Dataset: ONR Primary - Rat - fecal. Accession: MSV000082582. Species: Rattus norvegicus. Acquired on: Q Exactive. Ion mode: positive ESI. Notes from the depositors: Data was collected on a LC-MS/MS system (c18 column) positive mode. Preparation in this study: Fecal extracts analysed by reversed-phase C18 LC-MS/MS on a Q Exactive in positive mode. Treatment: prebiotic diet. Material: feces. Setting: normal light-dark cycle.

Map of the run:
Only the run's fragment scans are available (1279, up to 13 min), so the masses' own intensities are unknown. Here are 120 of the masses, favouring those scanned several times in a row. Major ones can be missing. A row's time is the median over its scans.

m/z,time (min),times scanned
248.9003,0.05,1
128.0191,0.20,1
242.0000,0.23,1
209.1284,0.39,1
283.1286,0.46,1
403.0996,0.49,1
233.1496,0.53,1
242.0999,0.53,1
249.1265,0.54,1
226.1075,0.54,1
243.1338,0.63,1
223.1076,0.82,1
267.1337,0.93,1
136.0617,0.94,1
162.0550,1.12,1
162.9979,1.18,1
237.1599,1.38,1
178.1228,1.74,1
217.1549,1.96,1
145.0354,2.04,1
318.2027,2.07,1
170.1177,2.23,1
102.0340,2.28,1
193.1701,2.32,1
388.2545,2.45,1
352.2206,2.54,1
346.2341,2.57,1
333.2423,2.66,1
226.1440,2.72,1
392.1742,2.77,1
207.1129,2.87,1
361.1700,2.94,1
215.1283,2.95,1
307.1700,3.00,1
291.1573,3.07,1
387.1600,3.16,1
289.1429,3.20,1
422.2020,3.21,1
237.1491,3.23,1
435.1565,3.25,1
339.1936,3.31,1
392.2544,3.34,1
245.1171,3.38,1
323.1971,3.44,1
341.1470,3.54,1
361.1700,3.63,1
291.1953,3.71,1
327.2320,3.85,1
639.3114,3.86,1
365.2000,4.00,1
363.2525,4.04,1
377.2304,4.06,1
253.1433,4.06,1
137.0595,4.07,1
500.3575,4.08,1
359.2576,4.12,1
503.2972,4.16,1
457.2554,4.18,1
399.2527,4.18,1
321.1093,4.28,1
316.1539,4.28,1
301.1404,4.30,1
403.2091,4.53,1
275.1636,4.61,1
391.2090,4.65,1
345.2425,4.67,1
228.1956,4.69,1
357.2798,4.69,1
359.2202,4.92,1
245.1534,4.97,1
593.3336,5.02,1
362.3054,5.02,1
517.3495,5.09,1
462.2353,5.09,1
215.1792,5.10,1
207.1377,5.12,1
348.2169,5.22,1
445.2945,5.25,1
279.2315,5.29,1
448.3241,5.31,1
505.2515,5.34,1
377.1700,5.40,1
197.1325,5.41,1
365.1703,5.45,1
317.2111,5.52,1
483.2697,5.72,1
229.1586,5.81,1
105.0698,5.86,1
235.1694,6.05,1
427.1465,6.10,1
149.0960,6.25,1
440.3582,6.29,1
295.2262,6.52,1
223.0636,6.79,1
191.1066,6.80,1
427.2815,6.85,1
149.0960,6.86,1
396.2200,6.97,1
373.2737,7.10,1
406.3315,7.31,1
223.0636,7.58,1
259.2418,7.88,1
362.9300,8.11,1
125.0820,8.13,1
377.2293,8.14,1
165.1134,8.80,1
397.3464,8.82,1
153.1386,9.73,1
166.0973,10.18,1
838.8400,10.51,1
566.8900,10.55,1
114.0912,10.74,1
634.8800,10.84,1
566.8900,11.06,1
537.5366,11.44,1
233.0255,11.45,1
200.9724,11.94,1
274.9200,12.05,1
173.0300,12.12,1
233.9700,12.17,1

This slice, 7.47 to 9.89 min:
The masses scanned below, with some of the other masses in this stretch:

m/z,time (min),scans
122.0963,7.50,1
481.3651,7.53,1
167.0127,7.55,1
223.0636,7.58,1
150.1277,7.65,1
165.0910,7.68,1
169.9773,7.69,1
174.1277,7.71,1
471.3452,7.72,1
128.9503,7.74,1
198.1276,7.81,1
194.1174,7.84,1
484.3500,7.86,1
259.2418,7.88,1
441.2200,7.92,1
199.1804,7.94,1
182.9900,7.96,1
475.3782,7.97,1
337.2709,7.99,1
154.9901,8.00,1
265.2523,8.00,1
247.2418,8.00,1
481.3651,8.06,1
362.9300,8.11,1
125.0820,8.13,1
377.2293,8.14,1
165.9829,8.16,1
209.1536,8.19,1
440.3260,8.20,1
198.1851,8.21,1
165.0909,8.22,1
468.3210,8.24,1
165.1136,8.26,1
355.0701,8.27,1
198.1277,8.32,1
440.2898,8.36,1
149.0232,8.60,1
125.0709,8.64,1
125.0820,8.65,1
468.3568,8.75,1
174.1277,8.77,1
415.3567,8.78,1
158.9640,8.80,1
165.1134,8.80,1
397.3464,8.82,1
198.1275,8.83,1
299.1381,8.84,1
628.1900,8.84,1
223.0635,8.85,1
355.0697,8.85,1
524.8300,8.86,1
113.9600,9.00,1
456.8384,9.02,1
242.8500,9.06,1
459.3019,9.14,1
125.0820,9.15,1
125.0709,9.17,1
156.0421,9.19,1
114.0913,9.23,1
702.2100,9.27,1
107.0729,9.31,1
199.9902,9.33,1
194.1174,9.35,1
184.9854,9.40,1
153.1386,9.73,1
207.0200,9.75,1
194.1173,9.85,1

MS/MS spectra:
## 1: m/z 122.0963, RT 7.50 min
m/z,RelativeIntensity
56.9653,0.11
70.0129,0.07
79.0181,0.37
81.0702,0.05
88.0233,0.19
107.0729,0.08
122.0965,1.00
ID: C8H12N+; most likely C8H11N as [M+H]+. No structure assigned.

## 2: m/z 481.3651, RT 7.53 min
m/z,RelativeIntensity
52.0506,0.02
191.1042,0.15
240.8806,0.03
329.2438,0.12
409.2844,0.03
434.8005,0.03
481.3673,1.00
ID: Best ion formula, uncertain: C30H50NaO3+. A better scan would help confirm this.

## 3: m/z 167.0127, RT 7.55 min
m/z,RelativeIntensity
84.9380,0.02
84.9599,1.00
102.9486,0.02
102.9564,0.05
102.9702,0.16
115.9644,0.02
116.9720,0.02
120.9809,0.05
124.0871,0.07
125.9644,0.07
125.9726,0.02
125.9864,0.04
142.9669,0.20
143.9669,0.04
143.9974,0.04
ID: Likely inorganic or metal-containing ion. Confidence 0.80.

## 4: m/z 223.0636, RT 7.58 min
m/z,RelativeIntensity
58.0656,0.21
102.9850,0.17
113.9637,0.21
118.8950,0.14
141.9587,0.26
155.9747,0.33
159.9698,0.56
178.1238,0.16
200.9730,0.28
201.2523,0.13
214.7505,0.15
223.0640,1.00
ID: Likely inorganic or metal-containing ion. A better scan would help confirm this. Confidence 0.78.

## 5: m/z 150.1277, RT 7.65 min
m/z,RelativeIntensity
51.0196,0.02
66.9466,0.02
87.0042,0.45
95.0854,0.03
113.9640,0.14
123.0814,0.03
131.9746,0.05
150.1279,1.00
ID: Best ion formula, uncertain: C10H16N+.

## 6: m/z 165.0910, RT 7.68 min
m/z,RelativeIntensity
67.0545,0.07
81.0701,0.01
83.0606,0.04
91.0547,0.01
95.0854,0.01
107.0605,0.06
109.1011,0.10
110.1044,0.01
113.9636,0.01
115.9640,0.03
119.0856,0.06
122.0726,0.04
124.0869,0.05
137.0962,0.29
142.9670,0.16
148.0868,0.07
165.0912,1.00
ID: C10H13O2+; most likely C10H12O2 as [M+H]+. No structure assigned. Confidence 0.73.
Fragment ions:
67.0545 = C5H7+ (C5H6O2 lost)
81.0701 = C6H9+ (C4H4O2 lost)
109.1011 = C8H13+ (C2O2 lost)
119.0856 = C9H11+ (CH2O2 lost)
122.0726 = C8H10O+•
137.0962 = C9H13O+ (CO lost)
165.0912 = C10H13O2+ precursor
Candidates for C10H12O2 [M+H]+, with the chance of each:
Duroquinone, CC1=C(C)C(=O)C(C)=C(C)C1=O: 0.62
CC1=C2CCC(C)C=C2OC1=O: 0.04
other: 0.34

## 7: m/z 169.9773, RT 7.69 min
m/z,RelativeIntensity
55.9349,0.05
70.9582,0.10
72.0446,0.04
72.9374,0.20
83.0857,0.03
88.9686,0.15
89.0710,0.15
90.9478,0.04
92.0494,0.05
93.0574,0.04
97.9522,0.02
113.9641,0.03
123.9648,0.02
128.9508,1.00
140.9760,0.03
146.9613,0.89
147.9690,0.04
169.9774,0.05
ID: Likely inorganic or metal-containing ion. Confidence 0.80.

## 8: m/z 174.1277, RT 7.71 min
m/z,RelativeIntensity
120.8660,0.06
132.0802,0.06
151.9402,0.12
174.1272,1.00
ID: C12H16N+; most likely C12H15N as [M+H]+. No structure assigned.

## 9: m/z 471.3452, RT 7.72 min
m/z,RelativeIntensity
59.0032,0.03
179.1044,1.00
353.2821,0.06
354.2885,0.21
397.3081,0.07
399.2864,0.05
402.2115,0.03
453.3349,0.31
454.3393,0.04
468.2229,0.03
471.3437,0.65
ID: Precursor loses H2O to 453.3349. Candidate ion formulas, none certain: C28H48NaO4+, score 0.18.

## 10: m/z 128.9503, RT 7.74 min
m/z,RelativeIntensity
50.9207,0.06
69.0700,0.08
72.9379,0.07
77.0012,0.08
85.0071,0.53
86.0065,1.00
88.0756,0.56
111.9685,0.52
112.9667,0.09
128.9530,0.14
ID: Best ion formula, uncertain: C2H3Cl2O2+. Some main peaks are unassigned, so the spectrum may be mixed.

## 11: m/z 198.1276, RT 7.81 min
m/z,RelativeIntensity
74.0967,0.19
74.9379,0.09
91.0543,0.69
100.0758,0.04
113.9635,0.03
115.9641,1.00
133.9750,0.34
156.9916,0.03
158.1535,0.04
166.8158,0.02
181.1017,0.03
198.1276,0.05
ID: Ion formula C14H16N+; adduct and structure open. Some main peaks are unassigned, so the spectrum may be mixed.

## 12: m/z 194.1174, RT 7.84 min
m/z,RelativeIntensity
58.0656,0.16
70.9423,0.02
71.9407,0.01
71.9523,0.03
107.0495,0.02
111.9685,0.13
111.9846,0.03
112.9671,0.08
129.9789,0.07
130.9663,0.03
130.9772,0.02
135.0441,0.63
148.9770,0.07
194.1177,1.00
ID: C11H16NO2+; most likely C11H16NO2 as [M]+. No structure assigned. Confidence 0.75.
Fragment ions:
58.0656 = C3H8N+ (C8H8O2 lost)
135.0441 = C8H7O2+ (C3H9N lost)
194.1177 = C11H16NO2+ precursor
Candidates for C11H16NO2 [M]+, with the chance of each:
(4-carboxyphenyl)methyl-trimethylazanium, C[N+](C)(C)Cc1ccc(C(=O)O)cc1: 0.53
other: 0.47

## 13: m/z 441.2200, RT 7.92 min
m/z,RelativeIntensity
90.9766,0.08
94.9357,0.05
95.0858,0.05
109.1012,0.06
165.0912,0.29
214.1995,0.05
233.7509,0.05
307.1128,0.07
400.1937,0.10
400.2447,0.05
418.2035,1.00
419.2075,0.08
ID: By mass alone: 109.1012 C8H13+, 95.0858 C7H11+.

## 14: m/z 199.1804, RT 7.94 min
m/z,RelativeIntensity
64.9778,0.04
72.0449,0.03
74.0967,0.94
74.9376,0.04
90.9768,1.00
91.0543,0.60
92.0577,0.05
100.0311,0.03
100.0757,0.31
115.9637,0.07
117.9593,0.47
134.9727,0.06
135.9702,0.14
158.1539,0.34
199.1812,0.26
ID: Best ion formula, uncertain: C11H23N2O+. Confidence 0.61. Class: Organic carbonic acids and derivatives.
Fragment ions:
74.0967 = C4H12N+ (C7H11NO lost)
91.0543 = C7H7+
100.0757 = C5H10NO+ (C6H13N lost)
158.1539 = C9H20NO+ (C2H3N lost)
199.1812 = C11H23N2O+ precursor

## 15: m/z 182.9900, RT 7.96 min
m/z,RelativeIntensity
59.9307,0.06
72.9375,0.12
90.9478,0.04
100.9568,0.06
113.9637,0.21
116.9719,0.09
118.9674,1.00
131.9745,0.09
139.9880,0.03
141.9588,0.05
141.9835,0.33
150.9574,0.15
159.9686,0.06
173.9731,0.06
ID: Likely inorganic or metal-containing ion. Confidence 0.80.

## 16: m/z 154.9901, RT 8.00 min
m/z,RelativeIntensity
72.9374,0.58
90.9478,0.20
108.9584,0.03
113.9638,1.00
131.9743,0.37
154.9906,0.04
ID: Likely inorganic or metal-containing ion. Confidence 0.80.

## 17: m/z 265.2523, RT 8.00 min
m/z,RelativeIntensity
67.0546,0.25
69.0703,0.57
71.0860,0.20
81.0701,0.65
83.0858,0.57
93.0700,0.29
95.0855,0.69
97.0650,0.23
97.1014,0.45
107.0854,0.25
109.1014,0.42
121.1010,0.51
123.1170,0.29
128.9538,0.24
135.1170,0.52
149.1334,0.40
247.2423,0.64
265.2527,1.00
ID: [M+H-H2O]+ of FA 18:1, C18H34O2; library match, given at the level the spectrum supports. The chain is known only by its carbons and double bonds. Compound class: fatty acid.
Fragment ions:
67.0546 = C5H7+ (C13H26O lost)
69.0703 = C5H9+ (C13H24O lost)
71.0860 = C5H11+ (C13H22O lost)
81.0701 = C6H9+ (C12H24O lost)
83.0858 = C6H11+ (C12H22O lost)
93.0700 = C7H9+ (C11H24O lost)
95.0855 = C7H11+ (C11H22O lost)
97.0650 = C6H9O+ (C12H24 lost)
97.1014 = C7H13+ (C11H20O lost)
107.0854 = C8H11+ (C10H22O lost)
109.1014 = C8H13+ (C10H20O lost)
121.1010 = C9H13+ (C9H20O lost)
123.1170 = C9H15+ (C9H18O lost)
135.1170 = C10H15+ (C8H18O lost)
149.1334 = C11H17+ (C7H16O lost)
247.2423 = C18H31+ (H2O lost)
265.2527 = C18H33O+ precursor

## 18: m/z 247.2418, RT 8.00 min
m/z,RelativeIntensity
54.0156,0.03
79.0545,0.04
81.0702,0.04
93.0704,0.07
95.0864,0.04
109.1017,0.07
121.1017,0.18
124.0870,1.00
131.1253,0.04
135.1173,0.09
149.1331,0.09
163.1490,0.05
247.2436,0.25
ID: Comes out with scan 17, and the two masses fit one molecule, C18H34O2, as [M+H-H2O]+ there and [M+H-2H2O]+ here. So this ion is probably C18H31+.

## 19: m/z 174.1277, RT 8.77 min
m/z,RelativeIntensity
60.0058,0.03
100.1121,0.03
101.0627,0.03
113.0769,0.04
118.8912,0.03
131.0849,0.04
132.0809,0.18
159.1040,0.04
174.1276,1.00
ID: C12H16N+; most likely C12H15N as [M+H]+. No structure assigned. Confidence 0.90.
Fragment ions:
131.0849 = C10H11+ (C2H5N lost)
132.0809 = C9H10N+ (C3H6 lost)
159.1040 = C11H13N+•
174.1276 = C12H16N+ precursor
Candidates, with the chance of each:
6-methyl-7-propan-2-yl-3H-indole, Cc1ccc2c(c1C(C)C)N=CC2 as [M+H]+: 0.09
3-methyl-5-propan-2-yl-1H-isoindole, CC1=NCc2ccc(C(C)C)cc21 as [M+H]+: 0.04
Pentedrone, CCCC(NC)C(=O)c1ccccc1 as [M+H-H2O]+: 0.04
other: 0.83

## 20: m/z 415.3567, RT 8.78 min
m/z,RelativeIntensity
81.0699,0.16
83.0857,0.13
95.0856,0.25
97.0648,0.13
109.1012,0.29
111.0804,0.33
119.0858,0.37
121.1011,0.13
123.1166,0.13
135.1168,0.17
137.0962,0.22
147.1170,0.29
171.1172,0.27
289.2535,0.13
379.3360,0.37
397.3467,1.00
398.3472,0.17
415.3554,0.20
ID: Ion formula C28H47O2+; adduct and structure open. Confidence 1.00. Class: Steroids and steroid derivatives.
Fragment ions:
81.0699 = C6H9+
83.0857 = C6H11+
95.0856 = C7H11+
97.0648 = C6H9O+
109.1012 = C8H13+
111.0804 = C7H11O+
119.0858 = C9H11+
121.1011 = C9H13+
123.1166 = C9H15+
135.1168 = C10H15+
137.0962 = C9H13O+
147.1170 = C11H15+
171.1172 = C13H15+
289.2535 = C20H33O+ (C8H14O lost)
379.3360 = C28H43+ (2 H2O lost)
397.3467 = C28H45O+ (H2O lost)
415.3554 = C28H47O2+ precursor

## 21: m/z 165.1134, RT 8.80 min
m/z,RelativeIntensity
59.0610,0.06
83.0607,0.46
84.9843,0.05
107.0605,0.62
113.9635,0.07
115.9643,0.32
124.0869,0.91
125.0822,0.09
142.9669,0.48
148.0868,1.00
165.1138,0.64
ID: Best ion formula, uncertain: C8H13N4+. Confidence 0.80.
Fragment ions:
59.0610 = C2H7N2+ (C6H6N2 lost)
83.0607 = C4H7N2+ (C4H6N2 lost)
107.0605 = C6H7N2+ (C2H6N2 lost)
124.0869 = C6H10N3+ (C2H3N lost)
125.0822 = C5H9N4+ (C3H4 lost)
148.0868 = C8H10N3+ (NH3 lost)
165.1138 = C8H13N4+ precursor

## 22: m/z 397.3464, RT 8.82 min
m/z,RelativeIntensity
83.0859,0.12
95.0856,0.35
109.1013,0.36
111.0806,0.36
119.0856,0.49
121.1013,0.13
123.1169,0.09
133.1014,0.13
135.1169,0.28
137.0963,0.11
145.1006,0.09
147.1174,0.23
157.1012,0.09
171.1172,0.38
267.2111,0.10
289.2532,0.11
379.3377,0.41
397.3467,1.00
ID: Ion formula C28H45O+; adduct and structure open. Confidence 1.00. Class: Steroids and steroid derivatives.
Fragment ions:
83.0859 = C6H11+
95.0856 = C7H11+
109.1013 = C8H13+
111.0806 = C7H11O+
119.0856 = C9H11+
121.1013 = C9H13+
123.1169 = C9H15+
133.1014 = C10H13+
135.1169 = C10H15+
137.0963 = C9H13O+
145.1006 = C11H13+
147.1174 = C11H15+
157.1012 = C12H13+
171.1172 = C13H15+
267.2111 = C20H27+ (C8H18O lost)
289.2532 = C20H33O+ (C8H12 lost)
379.3377 = C28H43+ (H2O lost)
397.3467 = C28H45O+ precursor

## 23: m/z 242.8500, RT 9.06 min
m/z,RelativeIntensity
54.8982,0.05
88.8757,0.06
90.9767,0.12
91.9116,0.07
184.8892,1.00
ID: Likely inorganic or metal-containing ion. Confidence 0.65.

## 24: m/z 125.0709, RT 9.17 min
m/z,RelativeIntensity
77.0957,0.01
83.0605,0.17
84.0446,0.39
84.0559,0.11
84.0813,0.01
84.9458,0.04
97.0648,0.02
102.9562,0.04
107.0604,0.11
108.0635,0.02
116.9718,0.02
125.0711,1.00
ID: Ion formula C6H9N2O+; adduct and structure open. Confidence 0.99.
Fragment ions:
83.0605 = C4H7N2+ (C2H2O lost)
84.0446 = C4H6NO+ (C2H3N lost)
107.0604 = C6H7N2+ (H2O lost)
125.0711 = C6H9N2O+ precursor

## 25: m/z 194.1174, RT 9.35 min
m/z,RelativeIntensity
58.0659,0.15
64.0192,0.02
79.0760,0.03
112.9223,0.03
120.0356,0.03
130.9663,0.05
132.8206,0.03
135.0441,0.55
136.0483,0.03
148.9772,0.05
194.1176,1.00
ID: C11H16NO2+; most likely C11H15NO2 as [M+H]+. No structure assigned. Confidence 0.95.
Fragment ions:
58.0659 = C3H8N+ (C8H8O2 lost)
64.0192 = C4H2N+ (C7H14O2 lost)
135.0441 = C8H7O2+ (C3H9N lost)
194.1176 = C11H16NO2+ precursor
Candidates for C11H15NO2 [M+H]+, with the chance of each:
1,3-Benzodioxolylbutanamine, CCC(N)Cc1ccc2c(c1)OCO2: 0.10
CNC(C)Cc1cccc(C(=O)O)c1 (in silico): 0.03
other: 0.87

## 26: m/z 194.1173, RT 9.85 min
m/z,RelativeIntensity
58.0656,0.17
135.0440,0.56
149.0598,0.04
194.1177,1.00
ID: C11H16NO2+; most likely C11H15NO2 as [M+H]+. No structure assigned. Confidence 0.94.
Fragment ions:
58.0656 = C3H8N+ (C8H8O2 lost)
135.0440 = C8H7O2+ (C3H9N lost)
149.0598 = C9H9O2+ (C2H7N lost)
194.1177 = C11H16NO2+ precursor
Candidates for C11H15NO2 [M+H]+, with the chance of each:
1,3-Benzodioxolylbutanamine, CCC(N)Cc1ccc2c(c1)OCO2: 0.09
3-[[ethyl(methyl)amino]methyl]benzoic acid, CCN(C)Cc1cccc(C(=O)O)c1: 0.05
CNC(C)Cc1cccc(C(=O)O)c1 (in silico): 0.04
other: 0.82

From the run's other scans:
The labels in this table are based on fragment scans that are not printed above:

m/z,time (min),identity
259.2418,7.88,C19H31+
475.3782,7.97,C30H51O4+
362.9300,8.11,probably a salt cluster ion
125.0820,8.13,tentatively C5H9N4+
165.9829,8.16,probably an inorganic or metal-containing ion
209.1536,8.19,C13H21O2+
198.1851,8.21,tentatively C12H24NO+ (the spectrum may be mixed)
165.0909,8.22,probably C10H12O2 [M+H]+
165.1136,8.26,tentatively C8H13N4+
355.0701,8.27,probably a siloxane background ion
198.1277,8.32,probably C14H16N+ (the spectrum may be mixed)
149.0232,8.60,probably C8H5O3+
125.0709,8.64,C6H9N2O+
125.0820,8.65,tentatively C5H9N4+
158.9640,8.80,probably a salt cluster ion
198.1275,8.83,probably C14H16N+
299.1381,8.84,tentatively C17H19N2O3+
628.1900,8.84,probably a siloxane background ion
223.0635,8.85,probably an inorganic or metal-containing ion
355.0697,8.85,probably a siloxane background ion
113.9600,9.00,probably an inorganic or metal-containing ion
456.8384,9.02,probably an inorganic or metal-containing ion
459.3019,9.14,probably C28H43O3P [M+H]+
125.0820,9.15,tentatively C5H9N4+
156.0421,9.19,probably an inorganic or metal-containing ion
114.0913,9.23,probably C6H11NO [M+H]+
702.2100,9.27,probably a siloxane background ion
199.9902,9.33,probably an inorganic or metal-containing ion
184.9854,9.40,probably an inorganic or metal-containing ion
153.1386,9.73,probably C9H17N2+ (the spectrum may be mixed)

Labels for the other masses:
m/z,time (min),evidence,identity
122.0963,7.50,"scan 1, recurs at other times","probably C8H11N [M+H]+ (perhaps background, or a peak's tail)"
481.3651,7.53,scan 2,tentatively C30H50NaO3+
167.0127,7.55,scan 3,probably an inorganic or metal-containing ion
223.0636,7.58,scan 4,probably an inorganic or metal-containing ion
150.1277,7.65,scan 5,tentatively C10H16N+
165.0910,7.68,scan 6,probably C10H12O2 [M+H]+
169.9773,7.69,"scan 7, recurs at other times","probably an inorganic or metal-containing ion (perhaps background, or a peak's tail)"
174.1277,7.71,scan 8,probably C12H15N [M+H]+
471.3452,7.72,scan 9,unassigned
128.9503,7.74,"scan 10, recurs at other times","tentatively C2H3Cl2O2+ (the spectrum may be mixed) (perhaps background, or a peak's tail)"
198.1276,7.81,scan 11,probably C14H16N+ (the spectrum may be mixed)
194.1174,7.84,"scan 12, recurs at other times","probably C11H16NO2 [M]+ (perhaps background, or a peak's tail)"
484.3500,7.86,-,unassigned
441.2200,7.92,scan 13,unassigned
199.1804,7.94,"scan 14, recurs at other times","tentatively C11H23N2O+ (perhaps background, or a peak's tail)"
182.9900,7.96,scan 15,probably an inorganic or metal-containing ion
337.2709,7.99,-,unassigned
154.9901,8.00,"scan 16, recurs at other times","probably an inorganic or metal-containing ion (perhaps background, or a peak's tail)"
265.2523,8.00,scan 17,"putatively FA 18:1, C18H34O2 [M+H-H2O]+"
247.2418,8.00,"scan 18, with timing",probably [M+H-2H2O]+ of the molecule that gives 265.2523 (putatively FA 18:1)
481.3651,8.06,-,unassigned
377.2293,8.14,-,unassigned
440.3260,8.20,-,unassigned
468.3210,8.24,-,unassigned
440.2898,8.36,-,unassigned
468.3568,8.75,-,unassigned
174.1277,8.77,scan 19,probably C12H15N [M+H]+
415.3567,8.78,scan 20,C28H47O2+
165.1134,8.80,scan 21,tentatively C8H13N4+
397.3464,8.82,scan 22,C28H45O+
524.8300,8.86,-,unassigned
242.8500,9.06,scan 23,probably an inorganic or metal-containing ion
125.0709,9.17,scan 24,C6H9N2O+
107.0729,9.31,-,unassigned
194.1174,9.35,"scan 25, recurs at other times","probably C11H15NO2 [M+H]+ (perhaps background, or a peak's tail)"
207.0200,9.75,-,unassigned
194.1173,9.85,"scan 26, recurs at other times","probably C11H15NO2 [M+H]+ (perhaps background, or a peak's tail)"

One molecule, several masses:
- At 8.00 min, 2 masses probably come from one molecule, putatively FA 18:1 (C18H34O2): 265.2523 [M+H-H2O]+ and 247.2418 [M+H-2H2O]+.